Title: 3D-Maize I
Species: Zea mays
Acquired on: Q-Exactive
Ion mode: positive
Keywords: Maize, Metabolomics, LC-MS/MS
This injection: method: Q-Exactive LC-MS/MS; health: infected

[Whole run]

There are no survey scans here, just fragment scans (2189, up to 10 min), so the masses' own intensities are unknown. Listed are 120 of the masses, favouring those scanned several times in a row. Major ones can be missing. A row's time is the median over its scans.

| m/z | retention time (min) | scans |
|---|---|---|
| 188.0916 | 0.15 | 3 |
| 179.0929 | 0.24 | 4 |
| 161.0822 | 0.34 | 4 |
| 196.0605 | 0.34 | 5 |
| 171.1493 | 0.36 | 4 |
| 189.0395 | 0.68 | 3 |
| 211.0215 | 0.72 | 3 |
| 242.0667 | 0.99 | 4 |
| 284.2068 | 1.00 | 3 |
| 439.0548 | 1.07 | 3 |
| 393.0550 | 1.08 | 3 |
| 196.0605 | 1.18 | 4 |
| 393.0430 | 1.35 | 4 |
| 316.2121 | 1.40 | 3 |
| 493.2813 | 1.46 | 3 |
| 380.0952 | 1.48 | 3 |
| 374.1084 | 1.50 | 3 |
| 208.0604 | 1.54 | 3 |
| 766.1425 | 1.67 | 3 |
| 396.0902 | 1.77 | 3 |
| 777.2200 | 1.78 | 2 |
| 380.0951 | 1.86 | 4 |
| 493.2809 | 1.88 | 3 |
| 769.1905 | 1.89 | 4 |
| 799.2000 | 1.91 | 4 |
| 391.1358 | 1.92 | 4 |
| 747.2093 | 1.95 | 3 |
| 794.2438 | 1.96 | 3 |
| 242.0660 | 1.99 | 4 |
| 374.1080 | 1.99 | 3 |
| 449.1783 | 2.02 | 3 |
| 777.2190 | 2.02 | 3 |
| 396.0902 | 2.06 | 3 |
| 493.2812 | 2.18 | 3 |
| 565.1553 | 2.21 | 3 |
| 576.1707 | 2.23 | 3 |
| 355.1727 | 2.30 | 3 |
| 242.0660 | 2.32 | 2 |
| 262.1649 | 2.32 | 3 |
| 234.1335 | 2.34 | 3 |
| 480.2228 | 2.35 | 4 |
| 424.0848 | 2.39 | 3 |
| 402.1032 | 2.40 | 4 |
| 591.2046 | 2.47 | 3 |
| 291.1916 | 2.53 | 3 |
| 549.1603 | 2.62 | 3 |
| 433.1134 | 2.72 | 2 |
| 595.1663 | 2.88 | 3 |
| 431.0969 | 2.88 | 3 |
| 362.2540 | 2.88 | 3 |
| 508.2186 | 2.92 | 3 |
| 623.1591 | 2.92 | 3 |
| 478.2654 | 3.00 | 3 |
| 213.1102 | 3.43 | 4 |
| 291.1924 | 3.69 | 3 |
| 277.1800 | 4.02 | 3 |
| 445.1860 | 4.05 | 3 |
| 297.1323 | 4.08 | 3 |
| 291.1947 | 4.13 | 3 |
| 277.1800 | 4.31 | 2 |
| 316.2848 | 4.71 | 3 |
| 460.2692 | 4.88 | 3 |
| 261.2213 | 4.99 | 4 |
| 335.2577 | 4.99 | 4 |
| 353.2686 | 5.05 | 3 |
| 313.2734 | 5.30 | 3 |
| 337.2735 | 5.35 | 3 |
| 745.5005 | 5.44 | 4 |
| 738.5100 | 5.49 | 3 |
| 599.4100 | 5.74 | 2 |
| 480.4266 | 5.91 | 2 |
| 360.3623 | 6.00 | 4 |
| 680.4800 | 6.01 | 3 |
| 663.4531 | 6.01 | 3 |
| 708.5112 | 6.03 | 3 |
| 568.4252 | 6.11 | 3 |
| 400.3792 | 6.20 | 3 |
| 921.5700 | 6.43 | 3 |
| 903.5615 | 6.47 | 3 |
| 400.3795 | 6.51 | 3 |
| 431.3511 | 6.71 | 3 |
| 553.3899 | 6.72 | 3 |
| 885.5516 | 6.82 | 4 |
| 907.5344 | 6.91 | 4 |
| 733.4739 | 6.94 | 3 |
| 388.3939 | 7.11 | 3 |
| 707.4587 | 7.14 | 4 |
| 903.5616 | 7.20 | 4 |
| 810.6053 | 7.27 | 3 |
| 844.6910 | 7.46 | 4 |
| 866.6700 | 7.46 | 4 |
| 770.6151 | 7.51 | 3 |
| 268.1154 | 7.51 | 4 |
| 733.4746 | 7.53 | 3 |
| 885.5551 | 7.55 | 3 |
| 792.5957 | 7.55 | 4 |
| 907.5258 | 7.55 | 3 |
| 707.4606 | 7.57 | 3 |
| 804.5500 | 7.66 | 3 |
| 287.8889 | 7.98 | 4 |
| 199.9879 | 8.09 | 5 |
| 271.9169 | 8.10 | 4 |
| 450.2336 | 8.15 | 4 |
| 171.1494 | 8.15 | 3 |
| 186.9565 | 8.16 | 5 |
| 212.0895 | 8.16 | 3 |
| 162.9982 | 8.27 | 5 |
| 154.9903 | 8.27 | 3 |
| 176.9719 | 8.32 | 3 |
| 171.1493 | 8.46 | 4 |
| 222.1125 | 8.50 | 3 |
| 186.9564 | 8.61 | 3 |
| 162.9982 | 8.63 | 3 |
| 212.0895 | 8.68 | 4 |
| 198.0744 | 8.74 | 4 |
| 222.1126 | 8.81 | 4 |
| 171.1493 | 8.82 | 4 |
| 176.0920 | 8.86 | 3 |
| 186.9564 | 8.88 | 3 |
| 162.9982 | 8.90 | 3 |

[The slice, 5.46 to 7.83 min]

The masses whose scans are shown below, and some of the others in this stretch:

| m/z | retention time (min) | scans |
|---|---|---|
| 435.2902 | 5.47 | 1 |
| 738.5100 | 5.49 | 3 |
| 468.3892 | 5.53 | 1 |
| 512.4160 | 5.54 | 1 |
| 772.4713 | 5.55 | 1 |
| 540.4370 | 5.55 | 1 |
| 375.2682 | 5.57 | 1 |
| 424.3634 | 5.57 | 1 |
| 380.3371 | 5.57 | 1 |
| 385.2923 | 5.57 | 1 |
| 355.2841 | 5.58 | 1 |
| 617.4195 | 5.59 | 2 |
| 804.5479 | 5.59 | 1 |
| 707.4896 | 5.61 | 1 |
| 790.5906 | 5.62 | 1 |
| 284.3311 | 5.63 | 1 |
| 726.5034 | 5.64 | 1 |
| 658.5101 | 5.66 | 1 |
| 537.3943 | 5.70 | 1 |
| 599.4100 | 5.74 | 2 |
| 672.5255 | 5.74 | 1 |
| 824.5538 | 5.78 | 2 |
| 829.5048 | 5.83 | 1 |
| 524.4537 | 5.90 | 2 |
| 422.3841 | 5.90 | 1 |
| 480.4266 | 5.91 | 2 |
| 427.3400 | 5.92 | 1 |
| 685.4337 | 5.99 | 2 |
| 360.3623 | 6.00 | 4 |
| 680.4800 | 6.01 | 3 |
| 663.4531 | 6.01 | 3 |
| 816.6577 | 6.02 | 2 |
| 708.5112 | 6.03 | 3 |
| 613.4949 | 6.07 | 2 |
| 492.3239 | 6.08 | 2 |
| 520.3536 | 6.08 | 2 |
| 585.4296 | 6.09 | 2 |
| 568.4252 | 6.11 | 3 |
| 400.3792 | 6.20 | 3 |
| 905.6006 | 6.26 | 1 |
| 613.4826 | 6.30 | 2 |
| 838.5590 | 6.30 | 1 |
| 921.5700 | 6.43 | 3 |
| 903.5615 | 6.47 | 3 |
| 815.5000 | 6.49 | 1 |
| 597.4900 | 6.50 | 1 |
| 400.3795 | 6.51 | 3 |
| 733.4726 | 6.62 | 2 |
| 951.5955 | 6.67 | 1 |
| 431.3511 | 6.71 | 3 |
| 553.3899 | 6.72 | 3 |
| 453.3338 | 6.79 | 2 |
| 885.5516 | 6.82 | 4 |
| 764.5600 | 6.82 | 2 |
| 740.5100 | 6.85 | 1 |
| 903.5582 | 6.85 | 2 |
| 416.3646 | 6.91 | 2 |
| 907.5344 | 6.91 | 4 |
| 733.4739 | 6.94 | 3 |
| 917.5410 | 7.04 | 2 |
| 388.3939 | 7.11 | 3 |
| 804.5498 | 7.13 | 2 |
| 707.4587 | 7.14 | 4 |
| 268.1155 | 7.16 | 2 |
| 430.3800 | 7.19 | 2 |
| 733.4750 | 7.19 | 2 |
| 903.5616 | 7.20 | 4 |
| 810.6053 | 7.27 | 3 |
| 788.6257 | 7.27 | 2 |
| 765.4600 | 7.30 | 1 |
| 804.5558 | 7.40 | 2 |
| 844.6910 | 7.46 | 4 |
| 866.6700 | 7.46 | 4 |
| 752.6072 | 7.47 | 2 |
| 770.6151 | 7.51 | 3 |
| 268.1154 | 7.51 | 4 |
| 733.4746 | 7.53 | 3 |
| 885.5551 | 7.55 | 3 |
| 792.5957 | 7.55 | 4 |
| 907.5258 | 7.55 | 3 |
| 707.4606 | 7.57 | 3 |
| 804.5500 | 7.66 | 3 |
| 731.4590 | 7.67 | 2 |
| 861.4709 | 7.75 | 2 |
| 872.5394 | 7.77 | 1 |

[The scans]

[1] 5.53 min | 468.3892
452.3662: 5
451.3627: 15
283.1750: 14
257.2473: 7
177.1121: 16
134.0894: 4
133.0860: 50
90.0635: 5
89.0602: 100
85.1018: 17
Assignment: Precursor loses NH3 to 451.3627. Ion C24H54NO7+, likely [M+NH4]+ of C24H50O7; structure open. (p = 0.81). Class: Organooxygen compounds.
Chance of each structure for C24H50O7 [M+NH4]+:
Hexaethylene glycol monododecyl ether, CCCCCCCCCCCCOCCOCCOCCOCCOCCOCCO, p=0.38
CCCCCCCCCCC(C)OCCOCCOCCOCCOCCOCCO (in silico), p=0.05
none of these, p=0.57

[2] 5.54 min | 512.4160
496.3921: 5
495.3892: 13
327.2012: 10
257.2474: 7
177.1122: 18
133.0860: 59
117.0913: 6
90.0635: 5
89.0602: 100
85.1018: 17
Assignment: Precursor loses NH3 to 495.3892. [M+NH4]+ of C26H54O8; probably Dodecylheptaglycol, CCCCCCCCCCCCOCCOCCOCCOCCOCCOCCOCCO or a near isomer. (p = 0.70) Class: Organooxygen compounds.

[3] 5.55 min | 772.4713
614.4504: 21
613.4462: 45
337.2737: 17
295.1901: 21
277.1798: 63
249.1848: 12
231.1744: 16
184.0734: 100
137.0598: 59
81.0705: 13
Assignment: Small ions: 81.0705 C6H9+. No formula scored well. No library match.

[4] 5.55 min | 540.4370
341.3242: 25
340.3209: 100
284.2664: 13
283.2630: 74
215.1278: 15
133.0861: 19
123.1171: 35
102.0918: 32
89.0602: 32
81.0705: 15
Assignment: Small ions: 123.1171 C9H15+, 102.0918 C5H12NO+, 89.0602 C4H9O2+, 81.0705 C6H9+. No formula scored well. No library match.

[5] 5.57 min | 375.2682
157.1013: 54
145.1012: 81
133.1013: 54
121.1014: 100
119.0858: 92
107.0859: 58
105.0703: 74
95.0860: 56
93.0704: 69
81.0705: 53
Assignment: Fragments: 145.1012 C11H13+, 121.1014 C9H13+, 119.0858 C9H11+. Ion formula probably C27H35O+. (p = 0.74).
Chance of each structure:
3-hydroxy-10'-apo-alpha-carotenal, CC(C=CC=O)=CC=CC=C(C)C=CC=C(C)C=CC1C(C)=CC(O)CC1(C)C as [M+H-H2O]+, p=0.13
CC(C=CC=O)=CC=CC=C(C)C=CC=C(C)C=CC1C(C)=CC=CC1(C)C as [M+H]+ (in silico), p=0.09
none of these, p=0.78

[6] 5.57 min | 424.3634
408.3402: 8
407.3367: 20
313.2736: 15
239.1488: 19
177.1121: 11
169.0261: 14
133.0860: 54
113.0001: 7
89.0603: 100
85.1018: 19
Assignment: Precursor loses NH3 to 407.3367. Peaks explained: 407.3367 C22H47O6+, 313.2736 C19H37O3+, 239.1488 C10H23O6+, 85.1018 C6H13+. [M+NH4]+ of C22H46O6; probably Laureth-5, CCCCCCCCCCCCOCCOCCOCCOCCOCCO or a near isomer. (p = 0.80) Class: Organooxygen compounds.

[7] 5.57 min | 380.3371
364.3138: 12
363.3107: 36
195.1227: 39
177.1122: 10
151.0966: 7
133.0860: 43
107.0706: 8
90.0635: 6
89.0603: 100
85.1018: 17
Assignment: Precursor loses NH3 to 363.3107. Assigned ions: 363.3107 C20H43O5+, 195.1227 C8H19O5+. [M+NH4]+ of C20H42O5; probably 3,6,9,12-Tetraoxatetracosan-1-ol, CCCCCCCCCCCCOCCOCCOCCOCCO or a near isomer. (p = 0.82) Class: Organooxygen compounds.

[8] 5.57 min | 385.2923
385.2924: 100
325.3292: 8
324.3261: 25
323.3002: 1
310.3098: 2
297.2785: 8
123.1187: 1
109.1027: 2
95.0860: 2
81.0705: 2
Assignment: Comes out with scan 7, and the two masses fit one molecule, C20H42O5, as [M+NH4]+ there and [M+Na]+ here. That would make the ion C20H42NaO5+.

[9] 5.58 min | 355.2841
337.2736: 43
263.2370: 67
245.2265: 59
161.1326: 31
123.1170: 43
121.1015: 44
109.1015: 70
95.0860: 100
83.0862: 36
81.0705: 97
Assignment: Precursor loses H2O to 337.2736. Ion C21H39O4+, likely [M+H]+ of C21H38O4; structure open. (p = 0.95)

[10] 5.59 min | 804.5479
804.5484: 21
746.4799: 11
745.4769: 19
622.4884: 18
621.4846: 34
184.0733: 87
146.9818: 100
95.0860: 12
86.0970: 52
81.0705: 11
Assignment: Precursor loses C3H9N to 745.4769. Ion C44H80NNaO8P+, likely [M+Na]+ of C44H80NO8P; structure open. (p = 0.73) Class: Glycerophospholipids.

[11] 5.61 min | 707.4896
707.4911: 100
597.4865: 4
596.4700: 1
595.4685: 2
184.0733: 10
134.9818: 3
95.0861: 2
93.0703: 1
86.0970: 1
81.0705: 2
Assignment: Small ions: 95.0861 C7H11+, 93.0703 C7H9+, 86.0970 C5H12N+, 81.0705 C6H9+. No formula scored well. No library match.

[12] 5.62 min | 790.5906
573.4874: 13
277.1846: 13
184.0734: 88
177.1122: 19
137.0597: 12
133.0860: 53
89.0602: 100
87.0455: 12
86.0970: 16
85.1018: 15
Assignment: Small ions: 89.0602 C4H9O2+, 86.0970 C5H12N+, 85.1018 C6H13+. No formula scored well. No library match.

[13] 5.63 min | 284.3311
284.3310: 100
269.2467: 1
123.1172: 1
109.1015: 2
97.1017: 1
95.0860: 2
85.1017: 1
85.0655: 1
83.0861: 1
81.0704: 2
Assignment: Composition C19H42N+; not identified further.

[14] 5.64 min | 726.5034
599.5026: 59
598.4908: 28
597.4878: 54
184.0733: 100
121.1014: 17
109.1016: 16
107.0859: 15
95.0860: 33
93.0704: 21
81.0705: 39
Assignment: Ion formula probably C38H74NNaO8P+. Another ion of the same compound would help confirm this. (p = 0.83)

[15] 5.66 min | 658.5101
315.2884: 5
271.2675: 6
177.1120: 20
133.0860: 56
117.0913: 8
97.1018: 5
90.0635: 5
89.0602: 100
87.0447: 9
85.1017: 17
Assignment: Assigned ions: 177.1120 C8H17O4+, 133.0860 C6H13O3+, 117.0913 C6H13O2+, 89.0602 C4H9O2+, 87.0447 C4H7O2+, 85.1017 C6H13+. [M+NH4]+ of C33H68O11; a weak lead is C13-Alcohol-10-ethoxylate, CCCCCCCCCCCCCOCCOCCOCCOCCOCCOCCOCCOCCOCCOCCO or something close to it. (p = 0.52). Class: Organooxygen compounds.
Chance of each structure for C33H68O11 [M+NH4]+:
C13-Alcohol-10-ethoxylate, CCCCCCCCCCCCCOCCOCCOCCOCCOCCOCCOCCOCCOCCOCCO, p=0.41
CC(C)CCCCCCCCCCOCCOCCOCCOCCOCCOCCOCCOCCOCCOCCO, p=0.05
none of these, p=0.54

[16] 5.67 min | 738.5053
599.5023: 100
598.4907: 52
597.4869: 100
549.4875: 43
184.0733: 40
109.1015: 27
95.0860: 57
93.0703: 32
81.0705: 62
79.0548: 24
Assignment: Precursor loses C2H8NO4P to 597.4869. Composition C41H73NO8P+; not identified further. (p = 0.99) Class: Glycerophospholipids.

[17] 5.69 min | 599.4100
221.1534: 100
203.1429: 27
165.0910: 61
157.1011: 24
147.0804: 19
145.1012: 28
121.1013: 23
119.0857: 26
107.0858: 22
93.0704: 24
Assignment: Assigned ions: 221.1534 C14H21O2+, 203.1429 C14H19O+, 165.0910 C10H13O2+, 145.1012 C11H13+. Ion formula probably C40H55O4+. (p = 0.81)

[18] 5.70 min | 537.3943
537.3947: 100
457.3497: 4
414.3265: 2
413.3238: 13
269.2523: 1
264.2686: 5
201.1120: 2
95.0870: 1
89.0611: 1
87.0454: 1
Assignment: Ion formula probably C35H53O4+. This scan alone may not settle the call.

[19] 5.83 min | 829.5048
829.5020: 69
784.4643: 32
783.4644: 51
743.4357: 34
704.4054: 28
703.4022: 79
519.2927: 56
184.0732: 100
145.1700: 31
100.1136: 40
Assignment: Precursor loses C2H6O to 783.4644. Small ions: 145.1700 C8H21N2+. No formula scored well. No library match.

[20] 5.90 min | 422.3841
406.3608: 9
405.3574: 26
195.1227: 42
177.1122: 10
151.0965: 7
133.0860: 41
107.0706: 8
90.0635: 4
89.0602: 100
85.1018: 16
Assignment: Precursor loses NH3 to 405.3574. Assigned product ions: 405.3574 C23H49O5+, 195.1227 C8H19O5+, 107.0706 C4H11O3+, 85.1018 C6H13+. [M+NH4]+ of C23H48O5; a weak lead is 2-[2-[2-(2-pentadecoxyethoxy)ethoxy]ethoxy]ethanol, CCCCCCCCCCCCCCCOCCOCCOCCOCCO or something close to it. (p = 0.53) Class: Organooxygen compounds.

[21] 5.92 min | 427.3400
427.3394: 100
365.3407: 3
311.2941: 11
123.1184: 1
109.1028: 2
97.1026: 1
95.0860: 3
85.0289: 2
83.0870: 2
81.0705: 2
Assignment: Comes out with scan 20, and together they fit one molecule, C23H48O5, as [M+NH4]+ there and [M+Na]+ here. So this ion is probably C23H48NaO5+.

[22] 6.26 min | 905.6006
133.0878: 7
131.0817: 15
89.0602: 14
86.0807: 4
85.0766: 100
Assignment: Small ions: 131.0817 C5H11N2O2+, 89.0602 C4H9O2+, 85.0766 C4H9N2+. No formula scored well. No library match.

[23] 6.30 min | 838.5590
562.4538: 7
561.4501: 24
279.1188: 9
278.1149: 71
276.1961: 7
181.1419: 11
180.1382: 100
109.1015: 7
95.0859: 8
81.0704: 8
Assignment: Assigned ions: 278.1149 C11H21NO5P+, 276.1961 C17H26NO2+, 180.1382 C11H18NO+, 109.1015 C8H13+, 95.0859 C7H11+, 81.0704 C6H9+. Likely the lipid PS 40:5 (C46H80NO10P, [M+H]+). (p = 0.71)

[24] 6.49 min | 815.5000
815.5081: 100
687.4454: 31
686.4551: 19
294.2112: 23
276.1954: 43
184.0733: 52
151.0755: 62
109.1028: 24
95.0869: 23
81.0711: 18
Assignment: No formula scored well. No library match.

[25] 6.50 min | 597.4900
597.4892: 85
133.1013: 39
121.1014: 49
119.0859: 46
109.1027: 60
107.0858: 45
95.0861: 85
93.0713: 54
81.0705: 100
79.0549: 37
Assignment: Ion formula probably C39H65O4+. Another ion of the same compound would help confirm this. (p = 0.74)

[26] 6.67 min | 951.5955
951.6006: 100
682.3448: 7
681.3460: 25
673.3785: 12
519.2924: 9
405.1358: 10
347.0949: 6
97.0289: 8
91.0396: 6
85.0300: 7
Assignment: Small ions: 97.0289 C5H5O2+, 91.0396 C3H7O3+. No formula scored well. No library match.

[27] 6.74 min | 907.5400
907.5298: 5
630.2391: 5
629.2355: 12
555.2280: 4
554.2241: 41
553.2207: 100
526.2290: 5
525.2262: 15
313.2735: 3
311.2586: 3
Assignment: Ion formula probably C55H72N4NaO6+. (p = 0.51).
Chance of each structure for C55H72N4O6 [M+Na]+:
Pheophytin-b, C=Cc1c(C)c2cc3nc(c4c5[nH]c(cc6nc(cc1[nH]2)C(C=O)=C6CC)c(C)c5C(=O)C4C(=O)OC)C(CCC(=O)OCC=C(C)CCCC(C)CCCC(C)CCCC(C)C)C3C, p=0.13
none of these, p=0.87

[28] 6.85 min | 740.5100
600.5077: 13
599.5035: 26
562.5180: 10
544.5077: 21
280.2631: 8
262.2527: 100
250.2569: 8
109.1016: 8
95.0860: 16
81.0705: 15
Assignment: Ion formula probably C44H70NO8+. (p = 0.57)

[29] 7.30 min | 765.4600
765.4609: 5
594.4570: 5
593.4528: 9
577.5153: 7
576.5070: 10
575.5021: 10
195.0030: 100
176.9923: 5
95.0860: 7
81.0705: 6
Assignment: Small ions: 95.0860 C7H11+, 81.0705 C6H9+. No formula scored well. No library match.

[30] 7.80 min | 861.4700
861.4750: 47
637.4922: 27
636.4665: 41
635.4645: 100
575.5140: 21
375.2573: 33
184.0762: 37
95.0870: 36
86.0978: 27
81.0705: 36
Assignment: Small ions: 81.0705 C6H9+. No formula scored well. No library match.

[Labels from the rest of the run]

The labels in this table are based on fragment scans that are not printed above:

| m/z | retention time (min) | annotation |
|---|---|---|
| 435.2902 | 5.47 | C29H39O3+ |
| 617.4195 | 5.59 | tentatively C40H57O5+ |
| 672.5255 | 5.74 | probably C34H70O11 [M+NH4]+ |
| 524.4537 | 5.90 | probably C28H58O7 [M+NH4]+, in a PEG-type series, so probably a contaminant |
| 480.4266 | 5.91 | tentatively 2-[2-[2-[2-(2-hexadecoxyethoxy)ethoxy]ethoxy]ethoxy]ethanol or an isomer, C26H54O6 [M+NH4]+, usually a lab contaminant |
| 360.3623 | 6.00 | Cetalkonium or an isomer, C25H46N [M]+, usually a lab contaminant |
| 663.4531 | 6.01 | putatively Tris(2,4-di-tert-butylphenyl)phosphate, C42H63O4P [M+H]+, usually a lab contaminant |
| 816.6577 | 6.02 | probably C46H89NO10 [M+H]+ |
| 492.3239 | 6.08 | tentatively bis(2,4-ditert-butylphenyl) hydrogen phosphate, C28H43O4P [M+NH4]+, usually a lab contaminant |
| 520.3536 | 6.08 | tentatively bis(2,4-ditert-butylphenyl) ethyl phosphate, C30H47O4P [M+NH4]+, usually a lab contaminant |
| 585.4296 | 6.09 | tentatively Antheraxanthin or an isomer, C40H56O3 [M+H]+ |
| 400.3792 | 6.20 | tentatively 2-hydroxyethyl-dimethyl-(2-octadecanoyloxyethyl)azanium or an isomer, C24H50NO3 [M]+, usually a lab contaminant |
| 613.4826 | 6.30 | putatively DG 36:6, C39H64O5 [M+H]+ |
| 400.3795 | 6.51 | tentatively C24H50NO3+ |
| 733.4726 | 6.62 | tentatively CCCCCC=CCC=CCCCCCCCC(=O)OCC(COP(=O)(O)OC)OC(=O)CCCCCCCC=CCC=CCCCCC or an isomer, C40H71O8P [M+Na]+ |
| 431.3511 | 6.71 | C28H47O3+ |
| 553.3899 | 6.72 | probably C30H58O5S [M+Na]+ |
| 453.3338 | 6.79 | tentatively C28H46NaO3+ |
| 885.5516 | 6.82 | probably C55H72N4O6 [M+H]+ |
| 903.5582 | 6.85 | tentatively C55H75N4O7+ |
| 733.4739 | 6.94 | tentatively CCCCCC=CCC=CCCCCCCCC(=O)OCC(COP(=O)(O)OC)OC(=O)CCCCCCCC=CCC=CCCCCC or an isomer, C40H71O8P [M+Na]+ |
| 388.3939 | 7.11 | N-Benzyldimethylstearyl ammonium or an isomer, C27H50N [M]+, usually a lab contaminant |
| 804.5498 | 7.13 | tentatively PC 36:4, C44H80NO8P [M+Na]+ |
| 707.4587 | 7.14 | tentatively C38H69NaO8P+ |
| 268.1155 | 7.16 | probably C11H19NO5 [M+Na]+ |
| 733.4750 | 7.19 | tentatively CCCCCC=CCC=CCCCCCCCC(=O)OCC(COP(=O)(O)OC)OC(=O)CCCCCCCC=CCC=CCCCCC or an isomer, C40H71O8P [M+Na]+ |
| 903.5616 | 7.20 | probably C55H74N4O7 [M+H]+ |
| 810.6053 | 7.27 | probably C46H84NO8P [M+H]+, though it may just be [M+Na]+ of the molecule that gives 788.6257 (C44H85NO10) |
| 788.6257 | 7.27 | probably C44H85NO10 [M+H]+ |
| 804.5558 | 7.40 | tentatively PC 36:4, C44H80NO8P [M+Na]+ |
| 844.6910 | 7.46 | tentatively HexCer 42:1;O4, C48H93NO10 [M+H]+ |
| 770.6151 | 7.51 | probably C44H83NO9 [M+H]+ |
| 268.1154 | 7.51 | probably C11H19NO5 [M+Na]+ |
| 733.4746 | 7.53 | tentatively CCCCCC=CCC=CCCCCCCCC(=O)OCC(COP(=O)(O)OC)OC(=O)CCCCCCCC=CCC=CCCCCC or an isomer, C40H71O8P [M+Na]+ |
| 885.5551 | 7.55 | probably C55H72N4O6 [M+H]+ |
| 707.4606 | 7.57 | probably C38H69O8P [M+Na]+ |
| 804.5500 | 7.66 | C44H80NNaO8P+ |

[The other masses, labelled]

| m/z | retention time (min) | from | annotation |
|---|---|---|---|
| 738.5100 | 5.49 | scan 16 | C41H73NO8P+ |
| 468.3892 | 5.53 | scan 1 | probably C24H50O7 [M+NH4]+, in a PEG-type series, so probably a contaminant |
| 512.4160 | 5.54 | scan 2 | likely Dodecylheptaglycol or an isomer, C26H54O8 [M+NH4]+, usually a lab contaminant |
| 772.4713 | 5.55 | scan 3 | unknown |
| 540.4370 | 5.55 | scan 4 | unknown |
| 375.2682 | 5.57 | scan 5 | tentatively C27H35O+ |
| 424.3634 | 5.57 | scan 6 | likely Laureth-5 or an isomer, C22H46O6 [M+NH4]+, usually a lab contaminant |
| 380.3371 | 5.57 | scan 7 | likely 3,6,9,12-Tetraoxatetracosan-1-ol or an isomer, C20H42O5 [M+NH4]+, usually a lab contaminant |
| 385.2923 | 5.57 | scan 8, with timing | probably [M+Na]+ of the molecule that gives 380.3371 (likely 3,6,9,12-Tetraoxatetracosan-1-ol or an isomer), usually a lab contaminant |
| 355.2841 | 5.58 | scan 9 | probably C21H38O4 [M+H]+ |
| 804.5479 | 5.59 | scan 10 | probably C44H80NO8P [M+Na]+ |
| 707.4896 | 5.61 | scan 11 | unknown |
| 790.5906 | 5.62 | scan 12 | unknown |
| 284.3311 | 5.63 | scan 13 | probably C19H42N+ |
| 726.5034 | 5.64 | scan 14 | tentatively C38H74NNaO8P+ |
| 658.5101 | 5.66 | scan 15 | tentatively C13-Alcohol-10-ethoxylate or an isomer, C33H68O11 [M+NH4]+, usually a lab contaminant |
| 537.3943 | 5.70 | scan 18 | tentatively C35H53O4+ |
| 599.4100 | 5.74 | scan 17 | tentatively C40H55O4+ |
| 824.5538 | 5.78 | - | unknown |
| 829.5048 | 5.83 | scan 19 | unknown |
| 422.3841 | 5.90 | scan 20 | tentatively 2-[2-[2-(2-pentadecoxyethoxy)ethoxy]ethoxy]ethanol or an isomer, C23H48O5 [M+NH4]+, usually a lab contaminant |
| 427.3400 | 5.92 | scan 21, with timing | probably [M+Na]+ of the molecule that gives 422.3841 (C23H48O5), usually a lab contaminant |
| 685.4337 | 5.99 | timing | probably [M+Na]+ of the molecule that gives 663.4531 (putatively Tris(2,4-di-tert-butylphenyl)phosphate), usually a lab contaminant |
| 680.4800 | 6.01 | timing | probably [M+NH4]+ of the molecule that gives 663.4531 (putatively Tris(2,4-di-tert-butylphenyl)phosphate), usually a lab contaminant |
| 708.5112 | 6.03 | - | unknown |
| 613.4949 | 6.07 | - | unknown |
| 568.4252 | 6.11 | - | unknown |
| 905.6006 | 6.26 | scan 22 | unknown |
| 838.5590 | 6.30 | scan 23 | likely PS 40:5, C46H80NO10P [M+H]+ |
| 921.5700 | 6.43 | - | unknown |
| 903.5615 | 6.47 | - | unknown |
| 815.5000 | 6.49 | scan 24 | unknown |
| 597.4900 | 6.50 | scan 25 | tentatively C39H65O4+ |
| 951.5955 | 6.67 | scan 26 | unknown |
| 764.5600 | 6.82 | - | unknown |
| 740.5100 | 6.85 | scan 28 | tentatively C44H70NO8+ |
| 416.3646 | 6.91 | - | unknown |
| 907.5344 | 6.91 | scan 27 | tentatively C55H72N4NaO6+ |
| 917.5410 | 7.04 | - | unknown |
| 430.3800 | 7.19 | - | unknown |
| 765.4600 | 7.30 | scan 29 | unknown |
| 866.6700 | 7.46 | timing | probably [M+Na]+ of the molecule that gives 844.6910 (tentatively HexCer 42:1;O4) |
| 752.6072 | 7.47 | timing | probably [M+H-H2O]+ of the molecule that gives 770.6151 (C44H83NO9) |
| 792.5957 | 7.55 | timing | probably [M+Na]+ of the molecule that gives 770.6151 (C44H83NO9) |
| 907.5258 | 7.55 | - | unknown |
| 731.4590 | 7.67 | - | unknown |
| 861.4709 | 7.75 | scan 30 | unknown |
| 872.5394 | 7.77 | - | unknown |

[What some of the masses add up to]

- At 5.57 min, 2 masses probably come from one molecule, likely 3,6,9,12-Tetraoxatetracosan-1-ol or an isomer (C20H42O5), usually a lab contaminant: 380.3371 [M+NH4]+ and 385.2923 [M+Na]+.
- At 5.90 min, 2 masses probably come from one molecule, tentatively 2-[2-[2-(2-pentadecoxyethoxy)ethoxy]ethoxy]ethanol or an isomer (C23H48O5), usually a lab contaminant: 422.3841 [M+NH4]+ and 427.3400 [M+Na]+.
- At 6.01 min, 3 masses probably come from one molecule, putatively Tris(2,4-di-tert-butylphenyl)phosphate (C42H63O4P), usually a lab contaminant: 663.4531 [M+H]+, 685.4337 [M+Na]+ and 680.4800 [M+NH4]+.
- At 7.46 min, 2 masses probably come from one molecule, tentatively HexCer 42:1;O4 (C48H93NO10): 844.6910 [M+H]+ and 866.6700 [M+Na]+.
- At 7.51 min, 3 masses probably come from one molecule, C44H83NO9: 770.6151 [M+H]+, 792.5957 [M+Na]+ and 752.6072 [M+H-H2O]+.